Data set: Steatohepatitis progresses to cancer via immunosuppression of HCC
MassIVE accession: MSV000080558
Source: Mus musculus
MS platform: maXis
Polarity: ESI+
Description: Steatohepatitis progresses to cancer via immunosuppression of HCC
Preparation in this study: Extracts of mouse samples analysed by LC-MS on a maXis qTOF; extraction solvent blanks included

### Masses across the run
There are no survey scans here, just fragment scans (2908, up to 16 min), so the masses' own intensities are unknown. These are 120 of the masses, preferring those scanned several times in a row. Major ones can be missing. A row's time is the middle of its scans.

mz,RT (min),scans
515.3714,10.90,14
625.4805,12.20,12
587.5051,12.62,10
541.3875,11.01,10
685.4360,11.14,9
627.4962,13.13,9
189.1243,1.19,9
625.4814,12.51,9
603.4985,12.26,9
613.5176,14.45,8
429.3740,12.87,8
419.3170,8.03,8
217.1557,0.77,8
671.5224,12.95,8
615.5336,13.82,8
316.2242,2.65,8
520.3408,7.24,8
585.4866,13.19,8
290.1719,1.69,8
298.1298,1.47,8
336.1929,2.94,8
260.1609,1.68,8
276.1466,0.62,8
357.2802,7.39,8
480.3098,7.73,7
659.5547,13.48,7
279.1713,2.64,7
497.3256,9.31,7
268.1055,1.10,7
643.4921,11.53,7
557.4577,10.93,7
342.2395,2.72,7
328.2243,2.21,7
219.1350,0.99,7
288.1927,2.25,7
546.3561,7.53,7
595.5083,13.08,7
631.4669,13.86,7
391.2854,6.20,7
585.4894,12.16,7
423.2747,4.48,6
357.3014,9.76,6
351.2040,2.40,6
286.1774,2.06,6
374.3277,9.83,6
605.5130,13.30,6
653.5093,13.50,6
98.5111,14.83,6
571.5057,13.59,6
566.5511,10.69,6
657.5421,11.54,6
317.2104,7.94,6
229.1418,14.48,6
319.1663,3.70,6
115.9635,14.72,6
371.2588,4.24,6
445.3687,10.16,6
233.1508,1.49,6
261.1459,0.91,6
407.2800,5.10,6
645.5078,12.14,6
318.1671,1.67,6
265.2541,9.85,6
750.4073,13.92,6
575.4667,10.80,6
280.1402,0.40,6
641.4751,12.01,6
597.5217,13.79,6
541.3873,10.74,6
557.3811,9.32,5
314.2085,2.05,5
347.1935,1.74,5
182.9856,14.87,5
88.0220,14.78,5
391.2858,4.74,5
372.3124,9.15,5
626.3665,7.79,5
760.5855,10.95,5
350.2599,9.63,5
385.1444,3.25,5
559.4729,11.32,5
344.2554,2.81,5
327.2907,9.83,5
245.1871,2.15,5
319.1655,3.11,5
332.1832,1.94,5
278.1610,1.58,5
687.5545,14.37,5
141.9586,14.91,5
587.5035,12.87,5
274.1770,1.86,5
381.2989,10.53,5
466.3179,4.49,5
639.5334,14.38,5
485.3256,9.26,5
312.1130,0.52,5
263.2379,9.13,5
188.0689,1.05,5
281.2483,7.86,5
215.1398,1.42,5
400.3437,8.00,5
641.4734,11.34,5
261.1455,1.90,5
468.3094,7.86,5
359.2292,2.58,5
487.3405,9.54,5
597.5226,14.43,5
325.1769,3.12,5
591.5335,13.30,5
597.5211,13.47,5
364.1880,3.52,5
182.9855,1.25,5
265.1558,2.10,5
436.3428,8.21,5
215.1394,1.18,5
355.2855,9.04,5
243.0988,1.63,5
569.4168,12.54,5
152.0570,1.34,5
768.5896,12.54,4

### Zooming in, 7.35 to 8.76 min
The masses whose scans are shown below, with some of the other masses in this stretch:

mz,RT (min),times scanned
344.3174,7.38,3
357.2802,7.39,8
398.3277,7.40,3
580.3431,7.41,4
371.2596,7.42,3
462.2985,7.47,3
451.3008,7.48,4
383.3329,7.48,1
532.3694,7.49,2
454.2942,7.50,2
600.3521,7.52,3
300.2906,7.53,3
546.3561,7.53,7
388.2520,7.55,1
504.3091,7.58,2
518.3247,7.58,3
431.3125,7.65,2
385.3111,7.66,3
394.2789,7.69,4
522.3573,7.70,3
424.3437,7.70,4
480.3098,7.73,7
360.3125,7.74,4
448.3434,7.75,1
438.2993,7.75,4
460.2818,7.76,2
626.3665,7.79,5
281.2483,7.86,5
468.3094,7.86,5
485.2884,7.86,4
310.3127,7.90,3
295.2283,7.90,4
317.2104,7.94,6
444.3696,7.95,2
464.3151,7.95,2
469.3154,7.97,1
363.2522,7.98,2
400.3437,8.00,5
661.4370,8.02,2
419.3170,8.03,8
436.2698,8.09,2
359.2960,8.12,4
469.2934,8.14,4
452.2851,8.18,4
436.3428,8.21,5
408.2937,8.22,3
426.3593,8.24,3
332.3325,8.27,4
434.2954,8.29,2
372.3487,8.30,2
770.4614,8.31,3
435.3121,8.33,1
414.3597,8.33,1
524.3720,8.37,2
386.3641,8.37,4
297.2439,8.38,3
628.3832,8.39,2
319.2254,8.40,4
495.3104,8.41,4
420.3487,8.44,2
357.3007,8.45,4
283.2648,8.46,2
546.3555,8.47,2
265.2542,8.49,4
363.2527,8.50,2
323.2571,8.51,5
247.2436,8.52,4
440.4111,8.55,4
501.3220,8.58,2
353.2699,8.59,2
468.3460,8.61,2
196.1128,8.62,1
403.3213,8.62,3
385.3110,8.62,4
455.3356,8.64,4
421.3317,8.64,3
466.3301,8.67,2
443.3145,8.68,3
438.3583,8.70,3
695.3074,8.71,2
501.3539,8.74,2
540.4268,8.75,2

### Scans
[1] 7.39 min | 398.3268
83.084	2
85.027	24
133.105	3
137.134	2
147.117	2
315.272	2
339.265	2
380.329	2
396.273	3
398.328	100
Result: The ion is C23H44NO4+. Class: Fatty Acyls.
Peak formulas, by exact mass:
- 85.027: C4H5O2+
- 147.117: C11H15+
- 398.328: precursor

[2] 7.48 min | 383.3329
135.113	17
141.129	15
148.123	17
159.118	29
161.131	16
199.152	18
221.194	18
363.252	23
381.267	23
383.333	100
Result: Ion formula probably C27H43O+. This scan alone may not settle the call. Much of the strong signal is not assigned to this ion.

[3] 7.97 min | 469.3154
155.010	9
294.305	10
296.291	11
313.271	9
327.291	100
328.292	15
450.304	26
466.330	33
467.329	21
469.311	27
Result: Ion formula probably C22H47NO7P+. The selected precursor is its M+1 isotope peak.

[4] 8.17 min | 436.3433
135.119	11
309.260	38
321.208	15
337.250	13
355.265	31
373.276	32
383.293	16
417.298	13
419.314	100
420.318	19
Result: Ion C26H46NO4+, likely [M+NH4]+ of C26H42O4; structure open.
Possible structures for C26H42O4 [M+NH4]+ (probability):
- CCOC(=O)CCC(C)C1CCC2C3CCC4CC(O)CCC4(C)C3CC(=O)C12C (in silico) 0.10
- other 0.90
Peak formulas, by exact mass:
- 321.208: C19H29O4+
- 355.265: C24H35O2+
- 373.276: C24H37O3+
- 383.293: C26H39O2+ (2 H2O + NH3 lost)
- 419.314: C26H43O4+ (NH3 lost)

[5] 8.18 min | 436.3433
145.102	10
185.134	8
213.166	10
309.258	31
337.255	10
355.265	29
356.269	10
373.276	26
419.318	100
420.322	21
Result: The ion is C26H46NO4+. Class: Steroids and steroid derivatives.
Peak formulas, by exact mass:
- 145.102: C11H13+
- 309.258: C23H33+
- 337.255: C24H33O+
- 355.265: C24H35O2+
- 373.276: C24H37O3+
- 419.318: C26H43O4+ (NH3 lost)

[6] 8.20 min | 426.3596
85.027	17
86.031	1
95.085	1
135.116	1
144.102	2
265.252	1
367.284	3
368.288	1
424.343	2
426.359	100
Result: CAR 18:1, C25H47NO4, [M+H]+ (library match). Double-bond position and branching are not determined. (acylcarnitine).
Peak formulas, by exact mass:
- 85.027: C4H5O2+
- 95.085: C7H11+
- 135.116: C10H15+
- 144.102: C7H14NO2+
- 265.252: C18H33O+
- 367.284: C22H39O4+ (C3H9N lost)
- 426.359: precursor

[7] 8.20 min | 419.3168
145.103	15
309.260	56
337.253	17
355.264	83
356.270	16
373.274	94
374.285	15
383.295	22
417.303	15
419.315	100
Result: The ion is C26H43O4+.
Peak formulas, by exact mass:
- 309.260: C23H33+
- 337.253: C24H33O+
- 355.264: C24H35O2+
- 356.270: C24H36O2+•
- 373.274: C24H37O3+ (C2H6O lost)
- 383.295: C26H39O2+ (2 H2O lost)
- 419.315: precursor

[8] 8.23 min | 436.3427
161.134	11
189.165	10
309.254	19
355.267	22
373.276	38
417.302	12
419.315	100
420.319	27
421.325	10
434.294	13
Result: The ion is C26H46NO4+.
Peak formulas, by exact mass:
- 189.165: C14H21+
- 373.276: C24H37O3+
- 419.315: C26H43O4+ (NH3 lost)

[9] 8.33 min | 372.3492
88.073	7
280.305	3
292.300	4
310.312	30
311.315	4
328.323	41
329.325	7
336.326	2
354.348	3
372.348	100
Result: The ion is C22H46NO3+.
Peak formulas, by exact mass:
- 292.300: C20H38N+
- 310.312: C20H40NO+ (C2H6O2 lost)
- 328.323: C20H42NO2+ (C2H4O lost)
- 336.326: C22H42NO+ (2 H2O lost)
- 372.348: precursor

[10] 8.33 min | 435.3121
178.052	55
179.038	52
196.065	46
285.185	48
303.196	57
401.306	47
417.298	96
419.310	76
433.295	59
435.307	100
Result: Ion formula probably C26H43O5+.

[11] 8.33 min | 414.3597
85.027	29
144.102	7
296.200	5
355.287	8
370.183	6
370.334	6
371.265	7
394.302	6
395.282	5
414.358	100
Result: Level 3: CAR 17:0 | C24H47NO4 | [M+H]+. The spectrum gives chain length, not branching or attachment site.
Peak formulas, by exact mass:
- 144.102: C7H14NO2+
- 414.358: precursor

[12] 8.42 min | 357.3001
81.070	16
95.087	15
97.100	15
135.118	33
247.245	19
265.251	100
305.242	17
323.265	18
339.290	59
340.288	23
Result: The ion is C21H41O4+.
Peak formulas, by exact mass:
- 81.070: C6H9+
- 97.100: C7H13+
- 265.251: C18H33O+ (C3H8O3 lost)
- 339.290: C21H39O3+ (H2O lost)

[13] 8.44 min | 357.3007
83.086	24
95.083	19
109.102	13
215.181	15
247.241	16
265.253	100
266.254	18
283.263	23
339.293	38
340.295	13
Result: The ion is C21H41O4+.
Peak formulas, by exact mass:
- 83.086: C6H11+
- 109.102: C8H13+
- 247.241: C18H31+
- 265.253: C18H33O+ (C3H8O3 lost)
- 283.263: C18H35O2+ (C3H6O2 lost)

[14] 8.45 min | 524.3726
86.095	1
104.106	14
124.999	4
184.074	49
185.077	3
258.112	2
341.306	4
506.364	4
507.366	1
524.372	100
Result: Level 3: LPC 18:0 | C26H54NO7P | [M+H]+.
Peak formulas, by exact mass:
- 104.106: C5H14NO+
- 124.999: C2H6O4P+
- 341.306: C21H41O3+
- 524.372: precursor

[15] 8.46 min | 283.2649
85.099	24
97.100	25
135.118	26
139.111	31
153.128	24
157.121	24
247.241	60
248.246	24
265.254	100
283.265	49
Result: The ion is C18H35O2+.
Peak formulas, by exact mass:
- 97.100: C7H13+
- 135.118: C10H15+
- 139.111: C9H15O+
- 153.128: C10H17O+
- 157.121: C9H17O2+
- 247.241: C18H31+ (2 H2O lost)
- 265.254: C18H33O+ (H2O lost)
- 283.265: precursor

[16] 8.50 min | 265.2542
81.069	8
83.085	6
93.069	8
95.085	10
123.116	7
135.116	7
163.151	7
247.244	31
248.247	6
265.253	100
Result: The ion is C18H33O+.
Peak formulas, by exact mass:
- 81.069: C6H9+
- 83.085: C6H11+
- 93.069: C7H9+
- 95.085: C7H11+
- 123.116: C9H15+
- 135.116: C10H15+
- 247.244: C18H31+ (H2O lost)
- 265.253: precursor

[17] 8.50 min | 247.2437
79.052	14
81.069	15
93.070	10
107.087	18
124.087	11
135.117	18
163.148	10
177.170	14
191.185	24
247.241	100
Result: Ion formula probably C18H31+.

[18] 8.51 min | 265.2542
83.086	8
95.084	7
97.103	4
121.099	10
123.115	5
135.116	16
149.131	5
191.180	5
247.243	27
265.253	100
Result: Ion C18H33O+, likely [M+H-H2O]+ of C18H34O2; structure open. This scan alone may not settle the call.
Peak formulas, by exact mass:
- 83.086: C6H11+
- 95.084: C7H11+
- 135.116: C10H15+
- 149.131: C11H17+
- 191.180: C14H23+ (C4H10O lost)
- 247.243: C18H31+ (H2O lost)
- 265.253: precursor

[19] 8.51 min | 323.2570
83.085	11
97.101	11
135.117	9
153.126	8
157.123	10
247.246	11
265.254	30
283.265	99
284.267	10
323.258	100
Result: Ion formula probably C18H36NaO3+.

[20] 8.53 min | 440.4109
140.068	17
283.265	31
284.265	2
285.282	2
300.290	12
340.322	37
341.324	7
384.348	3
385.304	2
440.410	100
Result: Ion formula probably C27H54NO3+. This scan alone may not settle the call.
Peak formulas, by exact mass:
- 283.265: C18H35O2+
- 300.290: C18H38NO2+
- 340.322: C21H42NO2+
- 384.348: C23H46NO3+ (C4H8 lost)
- 440.410: precursor

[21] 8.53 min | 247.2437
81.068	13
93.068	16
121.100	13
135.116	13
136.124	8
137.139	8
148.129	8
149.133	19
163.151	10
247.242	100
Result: Comes out with scan 18, and the two masses fit one molecule, C18H34O2, as [M+H-H2O]+ there and [M+H-2H2O]+ here. So this ion is probably C18H31+.

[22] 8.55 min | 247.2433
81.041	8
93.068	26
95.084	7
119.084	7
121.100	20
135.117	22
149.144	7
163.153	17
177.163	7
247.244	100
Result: Comes out with scan 18, and together they fit one molecule, C18H34O2, as [M+H-H2O]+ there and [M+H-2H2O]+ here. So this ion is probably C18H31+.

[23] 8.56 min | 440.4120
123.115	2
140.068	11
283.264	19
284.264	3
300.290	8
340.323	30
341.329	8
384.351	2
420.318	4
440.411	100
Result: Ion formula probably C27H54NO3+.
Peak formulas, by exact mass:
- 283.264: C18H35O2+
- 300.290: C18H38NO2+
- 340.323: C21H42NO2+
- 440.411: precursor

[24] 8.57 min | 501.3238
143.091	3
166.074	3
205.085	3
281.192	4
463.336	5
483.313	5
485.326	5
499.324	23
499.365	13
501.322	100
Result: Mass differences fit H2O to 483.313.

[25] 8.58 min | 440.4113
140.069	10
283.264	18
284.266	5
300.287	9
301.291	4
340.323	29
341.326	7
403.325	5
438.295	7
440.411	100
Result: Ion formula probably C27H54NO3+.

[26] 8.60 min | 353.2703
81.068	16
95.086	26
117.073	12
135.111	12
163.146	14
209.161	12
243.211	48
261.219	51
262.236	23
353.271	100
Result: The ion is C21H37O4+.

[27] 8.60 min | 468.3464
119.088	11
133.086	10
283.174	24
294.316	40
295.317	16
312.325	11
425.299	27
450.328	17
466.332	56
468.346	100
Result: The ion is C23H51NO6P+. This scan alone may not settle the call.

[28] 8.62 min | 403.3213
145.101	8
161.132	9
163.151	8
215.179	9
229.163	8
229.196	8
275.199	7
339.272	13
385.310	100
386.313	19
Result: The ion is C26H43O3+. Class: Steroids and steroid derivatives.
Peak formulas, by exact mass:
- 145.101: C11H13+
- 161.132: C12H17+
- 215.179: C16H23+
- 229.196: C17H25+
- 275.199: C18H27O2+
- 385.310: C26H41O2+ (H2O lost)

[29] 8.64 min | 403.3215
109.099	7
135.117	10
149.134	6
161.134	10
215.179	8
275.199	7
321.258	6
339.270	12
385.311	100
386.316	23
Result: The ion is C26H43O3+.
Peak formulas, by exact mass:
- 135.117: C10H15+
- 149.134: C11H17+
- 215.179: C16H23+
- 275.199: C18H27O2+
- 321.258: C24H33+
- 339.270: C24H35O+
- 385.311: C26H41O2+ (H2O lost)

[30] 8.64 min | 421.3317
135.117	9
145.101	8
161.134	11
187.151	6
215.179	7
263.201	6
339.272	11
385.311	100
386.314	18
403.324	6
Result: [M+H]+ of C26H44O4; a weak lead is CCOC(=O)CCC(C)C1CCC2C3CCC4CC(O)CCC4(C)C3CC(O)C12C or something close to it. Class: Steroids and steroid derivatives.
Possible structures for C26H44O4 [M+H]+ (probability):
- CCOC(=O)CCC(C)C1CCC2C3CCC4CC(O)CCC4(C)C3CC(O)C12C 0.19
- CCOC(=O)CCC(C)C1CCC2C3CC(O)C4CC(O)CCC4(C)C3CCC12C 0.06
- CCOC(=O)CCC(C)C1CCC2C3C(O)CC4CC(O)CCC4(C)C3CCC12C 0.05
- other 0.70
Peak formulas, by exact mass:
- 135.117: C10H15+
- 145.101: C11H13+
- 161.134: C12H17+
- 215.179: C16H23+
- 263.201: C17H27O2+
- 385.311: C26H41O2+ (2 H2O lost)

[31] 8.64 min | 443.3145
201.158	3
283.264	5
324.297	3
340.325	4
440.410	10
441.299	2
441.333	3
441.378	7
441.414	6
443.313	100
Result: Appears at about the same time as scan 30, and the two masses fit one molecule, C26H44O4, as [M+H]+ there and [M+Na]+ here. The ion is then C26H44NaO4+.

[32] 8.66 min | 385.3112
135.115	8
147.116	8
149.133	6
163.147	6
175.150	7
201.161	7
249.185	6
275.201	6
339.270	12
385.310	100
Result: Appears at about the same time as scan 30, and the two masses fit one molecule, C26H44O4, as [M+H]+ there and [M+H-2H2O]+ here. So this ion is probably C26H41O2+.

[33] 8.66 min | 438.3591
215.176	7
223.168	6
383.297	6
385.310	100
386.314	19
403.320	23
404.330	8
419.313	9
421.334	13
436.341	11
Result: Appears at about the same time as scan 30, and the two masses fit one molecule, C26H44O4, as [M+H]+ there and [M+NH4]+ here. Without that clue: [M+NH4]+ of C26H44O4; a weak lead is CCOC(=O)CCC(C)C1CCC2C3C(O)CC4CC(O)CCC4(C)C3CCC12C or something close to it. Class: Steroids and steroid derivatives.
Possible structures for C26H44O4 [M+NH4]+ (probability):
- CCOC(=O)CCC(C)C1CCC2C3C(O)CC4CC(O)CCC4(C)C3CCC12C 0.08
- CCOC(=O)CCC(C)C1CCC2C3CC(O)C4CC(O)CCC4(C)C3CCC12C 0.06
- CCOC(=O)CCC(C)C1CCC2C3CCC4CC(O)CCC4(C)C3CC(O)C12C 0.06
- COC(=O)CCC(C)C1CCC2C3C(CCC12C)C1(C)CCC(O)CC1CC3(C)O 0.05
- CCC1(O)CC2CC(O)CCC2(C)C2CCC3(C)C(C(C)CCC(=O)O)CCC3C21 0.04
- other 0.71
Peak formulas, by exact mass:
- 223.168: C14H23O2+
- 385.310: C26H41O2+ (2 H2O + NH3 lost)
- 403.320: C26H43O3+ (H2O + NH3 lost)
- 421.334: C26H45O4+ (NH3 lost)

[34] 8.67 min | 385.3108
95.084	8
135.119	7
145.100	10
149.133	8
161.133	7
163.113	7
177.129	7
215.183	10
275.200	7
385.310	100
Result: Comes out with scan 30, and together they fit one molecule, C26H44O4, as [M+H]+ there and [M+H-2H2O]+ here. The ion is then C26H41O2+.

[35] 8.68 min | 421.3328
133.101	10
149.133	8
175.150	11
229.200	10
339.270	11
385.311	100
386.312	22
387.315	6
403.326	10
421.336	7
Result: [M+H]+ of C26H44O4; a weak lead is CCOC(=O)CCC(C)C1CCC2C3CCC4CC(O)CCC4(C)C3CC(O)C12C or something close to it. Class: Steroids and steroid derivatives.
Possible structures for C26H44O4 [M+H]+ (probability):
- CCOC(=O)CCC(C)C1CCC2C3CCC4CC(O)CCC4(C)C3CC(O)C12C 0.19
- CCOC(=O)CCC(C)C1CCC2C3CC(O)C4CC(O)CCC4(C)C3CCC12C 0.06
- CCOC(=O)CCC(C)C1CCC2C3C(O)CC4CC(O)CCC4(C)C3CCC12C 0.05
- other 0.70
Peak formulas, by exact mass:
- 133.101: C10H13+
- 149.133: C11H17+
- 339.270: C24H35O+
- 385.311: C26H41O2+ (2 H2O lost)
- 421.336: precursor

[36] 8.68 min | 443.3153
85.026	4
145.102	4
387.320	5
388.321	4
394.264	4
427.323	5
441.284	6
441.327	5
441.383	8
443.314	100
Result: Comes out with scan 30, and together they fit one molecule, C26H44O4, as [M+H]+ there and [M+Na]+ here. That would make the ion C26H44NaO4+.

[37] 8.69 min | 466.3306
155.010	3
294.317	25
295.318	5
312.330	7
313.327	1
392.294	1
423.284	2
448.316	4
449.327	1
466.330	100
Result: Ion C23H49NO6P+, likely [M+H]+ of C23H48NO6P; structure open. Class: Glycerophospholipids.
Possible structures for C23H48NO6P [M+H]+ (probability):
- CCCCCCCCC=CCCCCCCCCNCCOP(=O)(O)OCC(O)CO (in silico) 0.09
- other 0.91
Peak formulas, by exact mass:
- 155.010: C3H8O5P+
- 294.317: C20H40N+
- 392.294: C20H43NO4P+ (C3H6O2 lost)
- 423.284: C21H44O6P+ (C2H5N lost)
- 448.316: C23H47NO5P+ (H2O lost)
- 466.330: precursor

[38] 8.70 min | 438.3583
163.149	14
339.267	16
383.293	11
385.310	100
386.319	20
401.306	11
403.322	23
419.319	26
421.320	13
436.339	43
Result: Elutes with scan 30, and the two masses fit one molecule, C26H44O4, as [M+H]+ there and [M+NH4]+ here. So this ion is probably C26H48NO4+.
Possible structures for C26H44O4 [M+NH4]+ (probability):
- COC(=O)CCC(C)C1CCC2C3C(CCC12C)C1(C)CCC(O)CC1CC3(C)O 0.11
- Obeticholic acid, CCC1C(O)C2C3CCC(C(C)CCC(=O)O)C3(C)CCC2C2(C)CCC(O)CC12 0.08
- CCC1(O)CC2CC(O)CCC2(C)C2CCC3(C)C(C(C)CCC(=O)O)CCC3C21 0.08
- CCOC(=O)CCC(C)C1CCC2C3CCC4CC(O)CCC4(C)C3CC(O)C12C 0.06
- CCC12CC(O)CCC1(C)C1CCC3(C)C(C(C)CCC(=O)O)CCC3C1C(O)C2 0.05
- other 0.62
Peak formulas, by exact mass:
- 163.149: C12H19+
- 339.267: C24H35O+
- 385.310: C26H41O2+ (2 H2O + NH3 lost)
- 386.319: C26H42O2+•
- 403.322: C26H43O3+ (H2O + NH3 lost)

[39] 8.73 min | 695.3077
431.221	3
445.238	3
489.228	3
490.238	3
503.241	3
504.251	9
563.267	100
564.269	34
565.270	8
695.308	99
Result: [M+H]+ of C39H42N4O8; a weak lead is C=Cc1c(C)c2cc3[nH]c(cc4nc(cc5nc(cc1[nH]2)C(C)=C5CCC(=O)OC1OC(CO)C(O)C1O)C(CCC(=O)O)=C4C)c(C)c3C=C or something close to it.
Possible structures for C39H42N4O8 [M+H]+ (probability):
- C=Cc1c(C)c2cc3[nH]c(cc4nc(cc5nc(cc1[nH]2)C(C)=C5CCC(=O)OC1OC(CO)C(O)C1O)C(CCC(=O)O)=C4C)c(C)c3C=C 0.41
- C=CC1=C(C)C2=CC3=NC(=CC4=NC(=CC5=NC(=CC1=N2)C(C)=C5CC)C(C)=C4CCC(=O)O)C(CCC(=O)OC1OCC(O)C(O)C1O)=C3C (in silico) 0.03
- other 0.56
Peak formulas, by exact mass:
- 563.267: C34H35N4O4+
- 695.308: precursor

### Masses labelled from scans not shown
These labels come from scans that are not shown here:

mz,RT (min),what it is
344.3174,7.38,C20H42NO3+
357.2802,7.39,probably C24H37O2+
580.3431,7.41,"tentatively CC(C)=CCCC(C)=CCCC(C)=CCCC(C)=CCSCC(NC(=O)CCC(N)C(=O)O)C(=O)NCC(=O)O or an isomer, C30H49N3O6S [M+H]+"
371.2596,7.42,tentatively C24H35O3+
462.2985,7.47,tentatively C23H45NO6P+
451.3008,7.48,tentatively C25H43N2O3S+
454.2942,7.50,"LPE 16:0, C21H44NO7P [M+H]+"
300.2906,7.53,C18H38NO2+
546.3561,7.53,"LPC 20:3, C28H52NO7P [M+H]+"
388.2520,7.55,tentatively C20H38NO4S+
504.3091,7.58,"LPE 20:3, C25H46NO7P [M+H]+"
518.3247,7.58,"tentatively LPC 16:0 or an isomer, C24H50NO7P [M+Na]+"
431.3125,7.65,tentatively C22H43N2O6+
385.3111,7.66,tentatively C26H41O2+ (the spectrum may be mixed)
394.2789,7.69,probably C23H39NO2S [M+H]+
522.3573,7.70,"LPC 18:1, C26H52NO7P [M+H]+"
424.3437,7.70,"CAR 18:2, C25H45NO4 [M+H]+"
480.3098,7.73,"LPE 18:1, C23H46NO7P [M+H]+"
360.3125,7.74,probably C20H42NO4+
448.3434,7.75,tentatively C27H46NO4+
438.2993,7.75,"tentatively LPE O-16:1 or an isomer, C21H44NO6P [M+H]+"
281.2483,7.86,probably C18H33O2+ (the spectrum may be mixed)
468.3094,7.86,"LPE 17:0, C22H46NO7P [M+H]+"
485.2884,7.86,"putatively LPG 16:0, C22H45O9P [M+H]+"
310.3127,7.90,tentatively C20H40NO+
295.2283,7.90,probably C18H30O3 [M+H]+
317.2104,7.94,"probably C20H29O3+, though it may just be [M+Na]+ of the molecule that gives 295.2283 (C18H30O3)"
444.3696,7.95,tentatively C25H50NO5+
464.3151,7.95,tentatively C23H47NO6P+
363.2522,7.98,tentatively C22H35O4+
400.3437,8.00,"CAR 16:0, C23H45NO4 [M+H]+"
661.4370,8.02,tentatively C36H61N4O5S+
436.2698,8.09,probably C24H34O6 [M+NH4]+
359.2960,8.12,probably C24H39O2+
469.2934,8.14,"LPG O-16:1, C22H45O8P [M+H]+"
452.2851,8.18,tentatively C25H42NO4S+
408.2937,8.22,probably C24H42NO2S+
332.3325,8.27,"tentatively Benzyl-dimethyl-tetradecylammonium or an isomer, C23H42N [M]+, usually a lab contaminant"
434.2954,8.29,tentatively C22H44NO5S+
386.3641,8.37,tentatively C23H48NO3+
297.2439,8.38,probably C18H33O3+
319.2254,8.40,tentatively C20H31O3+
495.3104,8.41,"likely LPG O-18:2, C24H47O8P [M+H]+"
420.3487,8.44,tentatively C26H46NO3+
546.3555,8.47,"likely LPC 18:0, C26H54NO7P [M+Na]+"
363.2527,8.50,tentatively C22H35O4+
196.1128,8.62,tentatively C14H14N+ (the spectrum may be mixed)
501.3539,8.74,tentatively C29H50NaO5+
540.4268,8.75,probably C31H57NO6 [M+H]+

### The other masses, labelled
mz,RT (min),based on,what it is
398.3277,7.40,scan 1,C23H44NO4+
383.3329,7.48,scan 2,tentatively C27H43O+ (the spectrum may be mixed)
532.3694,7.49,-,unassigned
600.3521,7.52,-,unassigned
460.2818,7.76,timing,probably [M+Na]+ of the molecule that gives 438.2993 (tentatively LPE O-16:1 or an isomer)
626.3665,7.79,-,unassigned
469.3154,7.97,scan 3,perhaps an isotope peak of C22H47NO7P+
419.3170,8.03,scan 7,C26H43O4+
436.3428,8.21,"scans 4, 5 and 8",probably C26H42O4 [M+NH4]+
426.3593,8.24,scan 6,"putatively CAR 18:1, C25H47NO4 [M+H]+"
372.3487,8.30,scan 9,C22H46NO3+
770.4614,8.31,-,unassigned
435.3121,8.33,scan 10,tentatively C26H43O5+
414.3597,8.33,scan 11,"CAR 17:0, C24H47NO4 [M+H]+"
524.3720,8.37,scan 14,"LPC 18:0, C26H54NO7P [M+H]+"
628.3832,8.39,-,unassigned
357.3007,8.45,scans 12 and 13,C21H41O4+
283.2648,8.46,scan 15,C18H35O2+
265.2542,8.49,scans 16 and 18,probably C18H34O2 [M+H-H2O]+
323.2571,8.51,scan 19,tentatively C18H36NaO3+
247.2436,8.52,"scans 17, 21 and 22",tentatively C18H31+
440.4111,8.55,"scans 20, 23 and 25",tentatively C27H54NO3+
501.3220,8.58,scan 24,unassigned
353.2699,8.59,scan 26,probably C21H37O4+
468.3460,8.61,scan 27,probably C23H51NO6P+
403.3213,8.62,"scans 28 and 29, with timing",probably [M+H-H2O]+ of the molecule that gives 421.3317 (C26H44O4)
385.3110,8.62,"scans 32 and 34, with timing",probably [M+H-2H2O]+ of the molecule that gives 421.3317 (C26H44O4)
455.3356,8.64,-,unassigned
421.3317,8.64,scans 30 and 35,"tentatively CCOC(=O)CCC(C)C1CCC2C3CCC4CC(O)CCC4(C)C3CC(O)C12C or an isomer, C26H44O4 [M+H]+"
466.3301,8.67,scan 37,probably C23H48NO6P [M+H]+
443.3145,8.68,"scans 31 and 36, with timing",probably [M+Na]+ of the molecule that gives 421.3317 (C26H44O4)
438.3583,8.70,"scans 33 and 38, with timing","tentatively CCOC(=O)CCC(C)C1CCC2C3C(O)CC4CC(O)CCC4(C)C3CCC12C or an isomer, C26H44O4 [M+NH4]+, though it may just be [M+NH4]+ of the molecule that gives 421.3317 (C26H44O4)"
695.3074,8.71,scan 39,"tentatively C=Cc1c(C)c2cc3[nH]c(cc4nc(cc5nc(cc1[nH]2)C(C)=C5CCC(=O)OC1OC(CO)C(O)C1O)C(CCC(=O)O)=C4C)c(C)c3C=C or an isomer, C39H42N4O8 [M+H]+"

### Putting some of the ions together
- At 7.75 min, 2 masses probably come from one molecule, tentatively LPE O-16:1 or an isomer (C21H44NO6P): 438.2993 [M+H]+ and 460.2818 [M+Na]+.
- At 8.64 min, 4 masses probably come from one molecule, tentatively CCOC(=O)CCC(C)C1CCC2C3CCC4CC(O)CCC4(C)C3CC(O)C12C or an isomer (C26H44O4): 421.3317 [M+H]+, 443.3145 [M+Na]+, 403.3213 [M+H-H2O]+ and 385.3110 [M+H-2H2O]+.